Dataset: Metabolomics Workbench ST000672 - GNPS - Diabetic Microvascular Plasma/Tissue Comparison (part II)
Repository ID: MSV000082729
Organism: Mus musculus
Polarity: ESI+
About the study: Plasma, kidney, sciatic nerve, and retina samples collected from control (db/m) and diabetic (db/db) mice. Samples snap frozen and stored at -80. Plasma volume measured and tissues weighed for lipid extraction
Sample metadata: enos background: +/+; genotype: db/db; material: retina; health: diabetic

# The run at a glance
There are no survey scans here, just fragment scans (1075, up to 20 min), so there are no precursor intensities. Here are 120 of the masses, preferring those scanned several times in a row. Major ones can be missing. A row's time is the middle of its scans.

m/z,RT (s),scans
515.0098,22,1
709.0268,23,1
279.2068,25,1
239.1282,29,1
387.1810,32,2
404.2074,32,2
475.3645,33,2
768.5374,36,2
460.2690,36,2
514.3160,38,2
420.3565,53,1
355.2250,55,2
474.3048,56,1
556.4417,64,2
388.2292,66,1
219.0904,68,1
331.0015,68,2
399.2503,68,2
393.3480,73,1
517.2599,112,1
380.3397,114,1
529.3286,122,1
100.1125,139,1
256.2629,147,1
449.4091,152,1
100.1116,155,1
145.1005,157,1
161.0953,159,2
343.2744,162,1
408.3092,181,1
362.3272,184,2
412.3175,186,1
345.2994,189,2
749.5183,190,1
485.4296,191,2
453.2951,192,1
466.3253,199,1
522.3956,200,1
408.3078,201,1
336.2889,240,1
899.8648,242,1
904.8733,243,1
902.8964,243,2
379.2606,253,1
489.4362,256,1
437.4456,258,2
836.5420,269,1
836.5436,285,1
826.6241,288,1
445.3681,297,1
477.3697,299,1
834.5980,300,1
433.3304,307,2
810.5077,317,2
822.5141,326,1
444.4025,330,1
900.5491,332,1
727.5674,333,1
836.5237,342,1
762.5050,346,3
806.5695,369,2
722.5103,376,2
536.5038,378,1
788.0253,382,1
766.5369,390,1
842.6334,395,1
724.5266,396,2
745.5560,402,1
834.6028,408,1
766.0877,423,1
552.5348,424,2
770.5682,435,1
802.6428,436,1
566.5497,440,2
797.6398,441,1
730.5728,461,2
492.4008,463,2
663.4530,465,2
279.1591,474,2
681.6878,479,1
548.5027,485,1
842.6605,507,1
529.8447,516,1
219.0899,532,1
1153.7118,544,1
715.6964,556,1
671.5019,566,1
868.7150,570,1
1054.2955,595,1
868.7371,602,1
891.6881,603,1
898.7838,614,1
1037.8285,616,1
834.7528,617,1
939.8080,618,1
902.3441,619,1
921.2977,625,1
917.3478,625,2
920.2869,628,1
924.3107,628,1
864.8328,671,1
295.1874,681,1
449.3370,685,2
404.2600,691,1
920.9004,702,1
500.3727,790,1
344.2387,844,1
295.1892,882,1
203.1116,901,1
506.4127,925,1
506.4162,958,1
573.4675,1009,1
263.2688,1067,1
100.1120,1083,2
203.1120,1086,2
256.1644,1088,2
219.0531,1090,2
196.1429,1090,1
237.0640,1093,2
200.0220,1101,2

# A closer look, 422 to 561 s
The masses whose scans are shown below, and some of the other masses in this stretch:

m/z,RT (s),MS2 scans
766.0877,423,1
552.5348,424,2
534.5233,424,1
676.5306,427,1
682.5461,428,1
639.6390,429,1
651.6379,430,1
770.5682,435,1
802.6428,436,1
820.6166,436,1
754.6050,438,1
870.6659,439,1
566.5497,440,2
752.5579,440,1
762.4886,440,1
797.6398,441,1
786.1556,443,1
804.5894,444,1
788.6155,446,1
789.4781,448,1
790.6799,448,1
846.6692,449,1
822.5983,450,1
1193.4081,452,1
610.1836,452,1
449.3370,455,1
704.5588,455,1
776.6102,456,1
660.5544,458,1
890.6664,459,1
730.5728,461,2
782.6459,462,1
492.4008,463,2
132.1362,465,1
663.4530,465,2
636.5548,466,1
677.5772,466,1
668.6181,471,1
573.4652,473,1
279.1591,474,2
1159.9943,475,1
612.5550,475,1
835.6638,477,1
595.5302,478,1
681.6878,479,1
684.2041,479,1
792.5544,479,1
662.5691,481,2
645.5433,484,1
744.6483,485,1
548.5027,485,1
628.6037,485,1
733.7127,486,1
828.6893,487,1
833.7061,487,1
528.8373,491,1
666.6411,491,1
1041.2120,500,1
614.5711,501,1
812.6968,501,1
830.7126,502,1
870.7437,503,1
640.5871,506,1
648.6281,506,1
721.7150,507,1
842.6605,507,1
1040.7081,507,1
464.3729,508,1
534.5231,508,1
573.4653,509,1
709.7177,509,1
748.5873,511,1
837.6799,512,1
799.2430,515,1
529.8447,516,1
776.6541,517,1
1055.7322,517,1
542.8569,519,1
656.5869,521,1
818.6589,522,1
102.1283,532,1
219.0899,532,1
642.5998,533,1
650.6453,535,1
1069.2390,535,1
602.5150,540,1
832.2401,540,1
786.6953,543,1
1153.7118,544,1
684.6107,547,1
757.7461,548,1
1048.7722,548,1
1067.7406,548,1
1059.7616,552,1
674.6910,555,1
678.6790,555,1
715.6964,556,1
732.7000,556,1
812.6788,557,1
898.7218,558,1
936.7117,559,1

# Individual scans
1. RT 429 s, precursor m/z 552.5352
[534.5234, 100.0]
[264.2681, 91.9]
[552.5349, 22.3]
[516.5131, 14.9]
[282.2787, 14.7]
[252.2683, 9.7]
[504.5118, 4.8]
Level 3: Cer 18:1;O2/17:0 | C35H69NO3 | [M+H]+. Double-bond positions are not determined.
Peak formulas, by exact mass: 252.2683: C17H34N+; 264.2681: C18H34N+; 282.2787: C18H36NO+; 504.5118: C34H66NO+ (CH4O2 lost); 516.5131: C35H66NO+ (2 H2O lost); 534.5234: C35H68NO2+ (H2O lost); 552.5349: precursor

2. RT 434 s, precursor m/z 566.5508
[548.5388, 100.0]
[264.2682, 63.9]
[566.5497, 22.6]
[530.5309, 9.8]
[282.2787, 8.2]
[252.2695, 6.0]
ceramide; Cer 18:1;O2/18:0; C36H71NO3; [M+H]+. Double-bond positions are not determined.
Peak formulas, by exact mass: 252.2695: C17H34N+; 264.2682: C18H34N+; 282.2787: C18H36NO+; 530.5309: C36H68NO+ (2 H2O lost); 548.5388: C36H70NO2+ (H2O lost); 566.5497: precursor

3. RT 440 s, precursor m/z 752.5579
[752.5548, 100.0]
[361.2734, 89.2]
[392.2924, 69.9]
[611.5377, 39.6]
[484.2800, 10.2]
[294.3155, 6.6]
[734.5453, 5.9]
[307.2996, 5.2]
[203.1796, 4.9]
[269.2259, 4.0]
[M+H]+ of PE O-38:5, C43H78NO7P. Estimated probability 0.99.
Peak formulas, by exact mass: 203.1796: C15H23+; 269.2259: C20H29+; 294.3155: C20H40N+; 307.2996: C21H39O+; 361.2734: C23H37O3+; 392.2924: C20H43NO4P+; 484.2800: C25H43NO6P+; 611.5377: C41H71O3+; 734.5453: C43H77NO6P+ (H2O lost); 752.5548: precursor

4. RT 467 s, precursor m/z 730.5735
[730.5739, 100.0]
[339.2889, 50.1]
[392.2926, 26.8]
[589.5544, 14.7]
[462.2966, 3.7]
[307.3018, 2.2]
C41H81NO7P+; most likely C41H80NO7P as [M+H]+. No structure assigned. Estimated probability 1.00. Likely class: Glycerophospholipids.
Peak formulas, by exact mass: 339.2889: C21H39O3+; 462.2966: C23H45NO6P+; 589.5544: C39H73O3+; 730.5739: precursor

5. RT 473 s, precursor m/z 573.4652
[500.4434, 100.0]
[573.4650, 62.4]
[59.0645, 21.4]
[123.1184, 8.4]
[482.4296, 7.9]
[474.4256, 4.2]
Best ion formula, uncertain: C35H66KO3+. This ion alone may not settle the call.

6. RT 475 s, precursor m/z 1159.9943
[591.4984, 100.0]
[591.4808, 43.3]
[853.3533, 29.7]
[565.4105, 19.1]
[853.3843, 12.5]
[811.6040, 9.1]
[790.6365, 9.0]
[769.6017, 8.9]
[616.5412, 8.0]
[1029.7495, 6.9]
Best ion formula, uncertain: C70H136NaO10+. This ion alone may not settle the call. Much of the strong signal is not assigned to this ion.

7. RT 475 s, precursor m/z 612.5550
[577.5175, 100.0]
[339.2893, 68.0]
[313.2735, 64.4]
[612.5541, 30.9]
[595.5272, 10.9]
The fragments point to diacylglycerol: DG 16:0_18:1, C37H70O5, [M+NH4]+.
Peak formulas, by exact mass: 313.2735: C19H37O3+; 339.2893: C21H39O3+; 577.5175: C37H69O4+ (H2O + NH3 lost); 595.5272: C37H71O5+ (NH3 lost); 612.5541: precursor

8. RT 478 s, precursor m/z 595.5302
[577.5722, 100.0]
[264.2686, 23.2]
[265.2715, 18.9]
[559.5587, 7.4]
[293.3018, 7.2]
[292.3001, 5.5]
Elutes with scan 7, and together they fit one molecule, C37H70O5, as [M+NH4]+ there and [M+H]+ here. The ion is then C37H71O5+.

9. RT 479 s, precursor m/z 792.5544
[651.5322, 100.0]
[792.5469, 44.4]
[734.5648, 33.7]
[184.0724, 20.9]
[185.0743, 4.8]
Composition C45H79NO8P+; not identified further.

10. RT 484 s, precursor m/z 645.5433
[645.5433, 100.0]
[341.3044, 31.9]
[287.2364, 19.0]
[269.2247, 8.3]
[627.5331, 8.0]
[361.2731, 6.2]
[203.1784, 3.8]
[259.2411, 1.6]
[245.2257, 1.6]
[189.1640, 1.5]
Best ion formula, uncertain: C41H73O5+.
Peak formulas, by exact mass: 189.1640: C14H21+; 203.1784: C15H23+; 245.2257: C18H29+; 259.2411: C19H31+; 287.2364: C20H31O+; 341.3044: C21H41O3+; 361.2731: C23H37O3+; 627.5331: C41H71O4+ (H2O lost); 645.5433: precursor

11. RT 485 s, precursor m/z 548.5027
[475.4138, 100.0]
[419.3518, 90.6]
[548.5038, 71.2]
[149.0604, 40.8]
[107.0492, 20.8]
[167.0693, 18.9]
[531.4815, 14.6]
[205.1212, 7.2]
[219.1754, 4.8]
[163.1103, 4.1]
Likely Irganox 1076, CCCCCCCCCCCCCCCCCCOC(=O)CCc1cc(C(C)(C)C)c(O)c(C(C)(C)C)c1 or a close isomer (C35H62O3, [M+NH4]+). Estimated probability 0.87. Likely class: Fatty Acyls.
Peak formulas, by exact mass: 107.0492: C7H7O+; 149.0604: C9H9O2+; 167.0693: C9H11O3+; 205.1212: C13H17O2+; 219.1754: C15H23O+; 419.3518: C27H47O3+; 475.4138: C31H55O3+ (C4H11N lost); 548.5038: precursor
Structure candidates for C35H62O3 [M+NH4]+, most likely first: Irganox 1076, CCCCCCCCCCCCCCCCCCOC(=O)CCc1cc(C(C)(C)C)c(O)c(C(C)(C)C)c1 0.39; octadecyl 3-(2,3-ditert-butyl-4-hydroxyphenyl)propanoate, CCCCCCCCCCCCCCCCCCOC(=O)CCc1ccc(O)c(C(C)(C)C)c1C(C)(C)C 0.03; something else 0.58

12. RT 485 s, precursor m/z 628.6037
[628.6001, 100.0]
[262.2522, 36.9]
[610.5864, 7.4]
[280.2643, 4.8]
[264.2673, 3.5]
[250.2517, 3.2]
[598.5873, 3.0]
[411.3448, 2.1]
A weak lead: Cer 42:3;O2, C42H79NO3, [M+H-H2O]+. A better scan would help confirm this. Estimated probability 0.56.
Peak formulas, by exact mass: 250.2517: C17H32N+; 262.2522: C18H32N+; 264.2673: C18H34N+; 280.2643: C18H34NO+; 628.6001: precursor

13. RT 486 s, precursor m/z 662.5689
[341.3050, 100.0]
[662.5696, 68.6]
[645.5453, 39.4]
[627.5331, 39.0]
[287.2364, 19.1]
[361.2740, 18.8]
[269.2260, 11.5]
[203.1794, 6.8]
Fragments are those of a diacylglycerol. Mass fits DG 18:0_20:4, C41H72O5, as [M+NH4]+. Chain lengths come from the fragments; sn-positions and double-bond positions are open.
Peak formulas, by exact mass: 203.1794: C15H23+; 269.2260: C20H29+; 287.2364: C20H31O+; 341.3050: C21H41O3+; 361.2740: C23H37O3+; 627.5331: C41H71O4+ (H2O + NH3 lost); 645.5453: C41H73O5+ (NH3 lost); 662.5696: precursor

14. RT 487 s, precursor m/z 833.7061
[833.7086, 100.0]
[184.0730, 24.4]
A weak lead: SM 42:0;O3, C47H97N2O7P, [M+H]+. A better scan would help confirm this. Estimated probability 0.56.
Peak formulas, by exact mass: 184.0730: C5H15NO4P+; 833.7086: precursor

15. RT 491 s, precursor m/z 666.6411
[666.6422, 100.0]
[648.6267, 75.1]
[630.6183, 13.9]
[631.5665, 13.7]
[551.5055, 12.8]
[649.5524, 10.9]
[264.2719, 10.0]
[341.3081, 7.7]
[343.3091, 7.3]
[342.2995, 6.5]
C42H84NO4+; most likely C42H83NO4 as [M+H]+. No structure assigned. A better scan would help confirm this. Estimated probability 0.86.
Peak formulas, by exact mass: 341.3081: C24H39N+•; 342.2995: C20H40NO3+; 551.5055: C35H67O4+; 630.6183: C42H80NO2+ (2 H2O lost); 648.6267: C42H82NO3+ (H2O lost); 666.6422: precursor

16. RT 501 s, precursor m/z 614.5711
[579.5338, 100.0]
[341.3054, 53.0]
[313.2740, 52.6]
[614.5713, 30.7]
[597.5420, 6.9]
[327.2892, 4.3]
Lipid: DG 16:0_18:0 (C37H72O5, [M+NH4]+).
Peak formulas, by exact mass: 313.2740: C19H37O3+; 327.2892: C20H39O3+; 341.3054: C21H41O3+; 579.5338: C37H71O4+ (H2O + NH3 lost); 597.5420: C37H73O5+ (NH3 lost); 614.5713: precursor

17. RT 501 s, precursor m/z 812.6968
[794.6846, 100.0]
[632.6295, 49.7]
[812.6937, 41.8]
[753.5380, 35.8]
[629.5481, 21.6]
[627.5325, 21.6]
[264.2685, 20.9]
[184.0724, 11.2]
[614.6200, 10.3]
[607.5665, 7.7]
C48H94NO8+; most likely C48H93NO8 as [M+H]+. No structure assigned. Estimated probability 0.96.
Peak formulas, by exact mass: 264.2685: C18H34N+; 607.5665: C39H75O4+; 614.6200: C42H80NO+; 794.6846: C48H92NO7+ (H2O lost); 812.6937: precursor

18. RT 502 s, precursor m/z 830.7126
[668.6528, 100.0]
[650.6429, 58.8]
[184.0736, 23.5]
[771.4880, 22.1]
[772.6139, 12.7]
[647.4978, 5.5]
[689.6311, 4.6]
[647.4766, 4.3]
Best ion formula, uncertain: C48H96NO9+. Estimated probability 0.58.
Peak formulas, by exact mass: 650.6429: C42H84NO3+; 668.6528: C42H86NO4+; 689.6311: C41H85O7+

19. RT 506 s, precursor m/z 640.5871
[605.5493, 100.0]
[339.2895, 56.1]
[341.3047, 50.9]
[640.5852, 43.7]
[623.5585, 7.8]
Fragments are those of a diacylglycerol. Mass fits DG 18:0_18:1, C39H74O5, as [M+NH4]+. Chain lengths come from the fragments; sn-positions and double-bond positions are open.
Peak formulas, by exact mass: 339.2895: C21H39O3+; 341.3047: C21H41O3+; 605.5493: C39H73O4+ (H2O + NH3 lost); 623.5585: C39H75O5+ (NH3 lost); 640.5852: precursor

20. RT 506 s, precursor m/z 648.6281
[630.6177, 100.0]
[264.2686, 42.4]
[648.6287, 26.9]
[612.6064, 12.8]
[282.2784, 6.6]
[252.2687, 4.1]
Cer 18:1;O2/24:1, C42H81NO3, [M+H]+; ceramide by its class-specific fragments. Double-bond positions are not determined.
Peak formulas, by exact mass: 252.2687: C17H34N+; 264.2686: C18H34N+; 282.2784: C18H36NO+; 612.6064: C42H78NO+ (2 H2O lost); 630.6177: C42H80NO2+ (H2O lost); 648.6287: precursor

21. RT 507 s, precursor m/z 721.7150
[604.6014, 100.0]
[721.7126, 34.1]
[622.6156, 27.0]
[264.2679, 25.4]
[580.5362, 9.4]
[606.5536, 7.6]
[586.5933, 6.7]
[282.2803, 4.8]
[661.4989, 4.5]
Formula candidates: C46H93N2O3+ 0.19.

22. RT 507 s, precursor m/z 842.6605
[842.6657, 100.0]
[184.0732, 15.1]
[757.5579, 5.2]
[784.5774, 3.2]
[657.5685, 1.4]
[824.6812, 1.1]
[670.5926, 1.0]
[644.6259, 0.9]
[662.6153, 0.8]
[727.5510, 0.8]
Level 3: PC 40:2 | C48H92NO8P | [M+H]+.
Peak formulas, by exact mass: 184.0732: C5H15NO4P+; 670.5926: C40H81NO4P+; 757.5579: C42H80NO8P+•; 842.6657: precursor

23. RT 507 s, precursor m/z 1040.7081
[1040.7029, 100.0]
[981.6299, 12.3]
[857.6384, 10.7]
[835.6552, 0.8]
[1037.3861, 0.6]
Likely the lipid PC 54:12 (C62H100NO8P, [M+Na]+). Estimated probability 0.88.
Peak formulas, by exact mass: 981.6299: C59H91NaO8P+ (C3H9N lost); 1040.7029: precursor

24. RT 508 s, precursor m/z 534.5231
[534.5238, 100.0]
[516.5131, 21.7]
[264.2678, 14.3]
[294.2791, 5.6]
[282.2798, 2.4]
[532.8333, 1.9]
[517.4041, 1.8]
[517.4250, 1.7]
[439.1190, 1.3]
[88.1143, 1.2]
ceramide; Cer 18:1;O2/17:0; C35H69NO3; [M+H-H2O]+. Double-bond positions are not determined.
Peak formulas, by exact mass: 264.2678: C18H34N+; 282.2798: C18H36NO+; 294.2791: C19H36NO+; 516.5131: C35H66NO+ (H2O lost); 534.5238: precursor

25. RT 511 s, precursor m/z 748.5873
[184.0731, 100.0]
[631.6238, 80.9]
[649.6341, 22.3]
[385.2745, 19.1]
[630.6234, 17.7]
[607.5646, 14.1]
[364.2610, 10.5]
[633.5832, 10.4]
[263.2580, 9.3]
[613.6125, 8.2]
Level 4: C41H83NO8P+.
Peak formulas, by exact mass: 184.0731: C5H15NO4P+; 364.2610: C18H39NO4P+; 385.2745: C25H37O3+; 607.5646: C39H75O4+; 613.6125: C39H81O4+

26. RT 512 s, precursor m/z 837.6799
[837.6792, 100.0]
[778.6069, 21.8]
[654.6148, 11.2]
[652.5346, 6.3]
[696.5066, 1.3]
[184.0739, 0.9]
C47H95N2NaO6P+; most likely C47H95N2O6P as [M+Na]+. No structure assigned. Estimated probability 0.91.
Peak formulas, by exact mass: 778.6069: C44H86NNaO6P+ (C3H9N lost); 837.6792: precursor

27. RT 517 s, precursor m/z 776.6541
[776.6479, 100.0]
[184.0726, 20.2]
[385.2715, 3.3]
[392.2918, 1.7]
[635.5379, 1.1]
Lipid: PC O-36:0 (C44H90NO7P, [M+H]+).
Peak formulas, by exact mass: 184.0726: C5H15NO4P+; 392.2918: C20H43NO4P+; 635.5379: C36H76O6P+; 776.6479: precursor

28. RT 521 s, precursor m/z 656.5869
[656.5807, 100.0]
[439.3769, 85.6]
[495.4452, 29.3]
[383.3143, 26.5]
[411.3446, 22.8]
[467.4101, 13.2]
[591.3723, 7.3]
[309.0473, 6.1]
Best ion formula, uncertain: C39H78NO6+.
Peak formulas, by exact mass: 383.3143: C23H43O4+; 411.3446: C25H47O4+; 439.3769: C27H51O4+; 467.4101: C29H55O4+; 656.5807: precursor

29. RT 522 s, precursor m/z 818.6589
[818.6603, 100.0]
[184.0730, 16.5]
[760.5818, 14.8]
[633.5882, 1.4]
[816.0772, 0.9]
phosphatidylcholine; PC 38:0; C46H92NO8P; [M+H]+. Only the total of carbons and double bonds is known.
Peak formulas, by exact mass: 184.0730: C5H15NO4P+; 760.5818: C42H83NO8P+ (C4H10 lost); 818.6603: precursor

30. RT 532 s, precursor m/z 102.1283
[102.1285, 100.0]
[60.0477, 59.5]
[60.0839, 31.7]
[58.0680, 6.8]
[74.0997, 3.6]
Best ion formula, uncertain: C6H16N+.

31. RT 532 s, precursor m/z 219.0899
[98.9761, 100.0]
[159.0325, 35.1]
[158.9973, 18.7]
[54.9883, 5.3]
Reads as metal adduct ion. Estimated probability 0.71.

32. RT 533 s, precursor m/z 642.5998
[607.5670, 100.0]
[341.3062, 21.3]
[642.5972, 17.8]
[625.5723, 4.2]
The fragments point to diacylglycerol: DG 18:0_18:0, C39H76O5, [M+NH4]+.
Peak formulas, by exact mass: 341.3062: C21H41O3+; 607.5670: C39H75O4+ (H2O + NH3 lost); 642.5972: precursor

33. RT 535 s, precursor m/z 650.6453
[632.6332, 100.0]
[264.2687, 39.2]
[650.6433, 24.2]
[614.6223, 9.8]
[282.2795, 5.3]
The fragments point to ceramide: Cer 18:1;O2/24:0, C42H83NO3, [M+H]+. Double-bond positions are not determined.
Peak formulas, by exact mass: 264.2687: C18H34N+; 282.2795: C18H36NO+; 614.6223: C42H80NO+ (2 H2O lost); 632.6332: C42H82NO2+ (H2O lost); 650.6433: precursor

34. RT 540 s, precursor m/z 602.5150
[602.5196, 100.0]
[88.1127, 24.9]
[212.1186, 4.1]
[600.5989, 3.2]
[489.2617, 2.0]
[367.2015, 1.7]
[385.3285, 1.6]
Small ions: 88.1127 C5H14N+. Formula candidates: C38H68NO4+ 0.37.

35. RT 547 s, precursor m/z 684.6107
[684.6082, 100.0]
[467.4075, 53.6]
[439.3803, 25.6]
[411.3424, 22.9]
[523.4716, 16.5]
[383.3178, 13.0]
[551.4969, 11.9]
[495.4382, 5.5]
Level 3: TG 38:0 | C41H78O6 | [M+NH4]+. Only the total of carbons and double bonds is known.
Peak formulas, by exact mass: 383.3178: C23H43O4+; 439.3803: C27H51O4+; 467.4075: C29H55O4+; 495.4382: C31H59O4+; 523.4716: C33H63O4+; 684.6082: precursor

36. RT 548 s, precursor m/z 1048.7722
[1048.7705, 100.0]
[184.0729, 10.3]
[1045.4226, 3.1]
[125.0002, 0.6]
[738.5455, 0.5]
Best ion formula, uncertain: C64H107NO8P+. Estimated probability 0.52.
Peak formulas, by exact mass: 125.0002: C2H6O4P+; 184.0729: C5H15NO4P+; 1048.7705: precursor

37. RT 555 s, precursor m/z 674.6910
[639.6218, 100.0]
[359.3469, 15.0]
Reads as inorganic or metal-containing ion. Estimated probability 0.80.

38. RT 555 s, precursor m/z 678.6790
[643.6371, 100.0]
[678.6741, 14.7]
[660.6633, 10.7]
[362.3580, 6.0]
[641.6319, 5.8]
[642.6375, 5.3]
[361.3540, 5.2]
A weak lead: Cer 44:1;O2, C44H87NO3, [M+H]+. Estimated probability 0.65.
Peak formulas, by exact mass: 643.6371: C44H83O2+ (H2O + NH3 lost); 660.6633: C44H86NO2+ (H2O lost); 678.6741: precursor

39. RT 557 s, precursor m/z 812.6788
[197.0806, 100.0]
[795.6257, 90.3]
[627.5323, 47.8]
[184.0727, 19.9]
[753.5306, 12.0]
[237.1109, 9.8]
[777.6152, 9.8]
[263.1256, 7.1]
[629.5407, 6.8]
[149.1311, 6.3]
Best ion formula, uncertain: C51H90NO6+. A better scan would help confirm this. Estimated probability 0.52.
Peak formulas, by exact mass: 197.0806: C10H13O4+; 237.1109: C13H17O4+; 627.5323: C41H71O4+

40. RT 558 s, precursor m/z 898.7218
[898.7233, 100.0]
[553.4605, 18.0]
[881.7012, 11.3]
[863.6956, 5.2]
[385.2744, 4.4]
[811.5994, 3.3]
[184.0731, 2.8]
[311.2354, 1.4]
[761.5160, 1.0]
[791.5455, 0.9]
Best ion formula, uncertain: C59H96NO5+.
Peak formulas, by exact mass: 311.2354: C22H31O+; 385.2744: C25H37O3+; 553.4605: C37H61O3+; 863.6956: C59H91O4+ (H2O + NH3 lost); 881.7012: C59H93O5+ (NH3 lost); 898.7233: precursor

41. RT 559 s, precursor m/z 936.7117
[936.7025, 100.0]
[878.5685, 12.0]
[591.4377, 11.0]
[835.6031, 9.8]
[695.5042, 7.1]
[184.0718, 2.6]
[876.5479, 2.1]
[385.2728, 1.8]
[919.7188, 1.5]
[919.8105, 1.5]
Level 3: TG 58:14 | C61H90O6 | [M+NH4]+.
Peak formulas, by exact mass: 385.2728: C25H37O3+; 591.4377: C39H59O4+; 695.5042: C47H67O4+; 936.7025: precursor

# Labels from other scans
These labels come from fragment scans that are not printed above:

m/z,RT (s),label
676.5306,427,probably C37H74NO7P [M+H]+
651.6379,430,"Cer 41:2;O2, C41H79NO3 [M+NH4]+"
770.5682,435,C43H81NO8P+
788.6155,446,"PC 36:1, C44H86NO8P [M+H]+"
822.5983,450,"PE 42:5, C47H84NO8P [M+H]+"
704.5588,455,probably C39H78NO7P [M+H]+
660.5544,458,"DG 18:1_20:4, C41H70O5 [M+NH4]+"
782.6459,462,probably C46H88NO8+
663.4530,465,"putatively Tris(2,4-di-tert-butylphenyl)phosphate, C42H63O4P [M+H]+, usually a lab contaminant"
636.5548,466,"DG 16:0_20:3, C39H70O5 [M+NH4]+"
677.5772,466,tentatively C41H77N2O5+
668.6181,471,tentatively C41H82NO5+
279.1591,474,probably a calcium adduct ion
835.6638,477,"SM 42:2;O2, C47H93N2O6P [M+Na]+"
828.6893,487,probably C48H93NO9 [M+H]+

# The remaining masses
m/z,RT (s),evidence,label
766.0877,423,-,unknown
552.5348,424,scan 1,"Cer 18:1;O2/17:0, C35H69NO3 [M+H]+"
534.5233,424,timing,probably [M+H-H2O]+ of the molecule that gives 552.5348 (Cer 18:1;O2/17:0)
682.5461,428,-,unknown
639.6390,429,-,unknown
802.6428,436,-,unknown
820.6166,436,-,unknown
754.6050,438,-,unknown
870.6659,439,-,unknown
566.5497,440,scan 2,"Cer 18:1;O2/18:0, C36H71NO3 [M+H]+"
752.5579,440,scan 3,"PE O-38:5, C43H78NO7P [M+H]+"
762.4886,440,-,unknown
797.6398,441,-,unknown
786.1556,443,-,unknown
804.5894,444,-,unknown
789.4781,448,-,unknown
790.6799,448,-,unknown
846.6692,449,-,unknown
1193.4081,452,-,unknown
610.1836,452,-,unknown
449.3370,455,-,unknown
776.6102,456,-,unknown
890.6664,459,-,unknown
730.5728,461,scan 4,probably C41H80NO7P [M+H]+
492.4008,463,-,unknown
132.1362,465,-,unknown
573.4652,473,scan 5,tentatively C35H66KO3+
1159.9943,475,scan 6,tentatively C70H136NaO10+ (the spectrum may be mixed)
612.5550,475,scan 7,"DG 16:0_18:1, C37H70O5 [M+NH4]+"
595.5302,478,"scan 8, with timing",probably [M+H]+ of the molecule that gives 612.5550 (DG 16:0_18:1)
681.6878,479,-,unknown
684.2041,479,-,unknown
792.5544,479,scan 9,probably C45H79NO8P+
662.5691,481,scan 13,"DG 18:0_20:4, C41H72O5 [M+NH4]+"
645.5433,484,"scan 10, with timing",probably [M+H]+ of the molecule that gives 662.5691 (DG 18:0_20:4)
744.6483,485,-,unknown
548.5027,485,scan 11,"likely Irganox 1076 or an isomer, C35H62O3 [M+NH4]+, usually a lab contaminant"
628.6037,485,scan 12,"tentatively Cer 42:3;O2, C42H79NO3 [M+H-H2O]+"
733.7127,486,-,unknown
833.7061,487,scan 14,"tentatively SM 42:0;O3, C47H97N2O7P [M+H]+"
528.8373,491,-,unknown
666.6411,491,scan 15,probably C42H83NO4 [M+H]+
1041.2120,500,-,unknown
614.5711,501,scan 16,"DG 16:0_18:0, C37H72O5 [M+NH4]+"
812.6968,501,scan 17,probably C48H93NO8 [M+H]+
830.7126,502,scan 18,tentatively C48H96NO9+
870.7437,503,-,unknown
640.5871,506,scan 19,"DG 18:0_18:1, C39H74O5 [M+NH4]+"
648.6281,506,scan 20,"Cer 18:1;O2/24:1, C42H81NO3 [M+H]+"
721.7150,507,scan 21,unknown
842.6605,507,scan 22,"PC 40:2, C48H92NO8P [M+H]+"
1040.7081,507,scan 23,"likely PC 54:12, C62H100NO8P [M+Na]+"
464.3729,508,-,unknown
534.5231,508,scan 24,"Cer 18:1;O2/17:0, C35H69NO3 [M+H-H2O]+"
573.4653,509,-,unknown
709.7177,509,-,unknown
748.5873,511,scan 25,C41H83NO8P+
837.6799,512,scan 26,probably C47H95N2O6P [M+Na]+
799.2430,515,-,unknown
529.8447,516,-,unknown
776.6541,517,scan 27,"PC O-36:0, C44H90NO7P [M+H]+"
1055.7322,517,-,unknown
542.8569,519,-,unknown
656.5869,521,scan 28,tentatively C39H78NO6+
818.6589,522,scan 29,"PC 38:0, C46H92NO8P [M+H]+"
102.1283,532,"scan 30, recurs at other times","tentatively C6H16N+ (perhaps background, or a peak's tail)"
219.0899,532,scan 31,probably a metal adduct ion
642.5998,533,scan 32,"DG 18:0_18:0, C39H76O5 [M+NH4]+"
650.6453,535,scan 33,"Cer 18:1;O2/24:0, C42H83NO3 [M+H]+"
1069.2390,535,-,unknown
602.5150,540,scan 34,unknown
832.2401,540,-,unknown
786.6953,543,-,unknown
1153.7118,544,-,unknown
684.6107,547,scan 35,"TG 38:0, C41H78O6 [M+NH4]+"
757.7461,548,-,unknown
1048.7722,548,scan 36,tentatively C64H107NO8P+
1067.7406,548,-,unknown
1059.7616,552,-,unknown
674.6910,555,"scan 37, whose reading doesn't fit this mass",unknown
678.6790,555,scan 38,"tentatively Cer 44:1;O2, C44H87NO3 [M+H]+"
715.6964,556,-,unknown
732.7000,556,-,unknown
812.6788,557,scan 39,tentatively C51H90NO6+
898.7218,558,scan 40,tentatively C59H96NO5+
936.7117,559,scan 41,"TG 58:14, C61H90O6 [M+NH4]+"

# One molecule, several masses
- At 424 s, 2 masses probably come from one molecule, Cer 18:1;O2/17:0 (C35H69NO3): 552.5348 [M+H]+ and 534.5233 [M+H-H2O]+.
- At 475 s, 2 masses probably come from one molecule, DG 16:0_18:1 (C37H70O5): 612.5550 [M+NH4]+ and 595.5302 [M+H]+.
- At 481 s, 2 masses probably come from one molecule, DG 18:0_20:4 (C41H72O5): 662.5691 [M+NH4]+ and 645.5433 [M+H]+.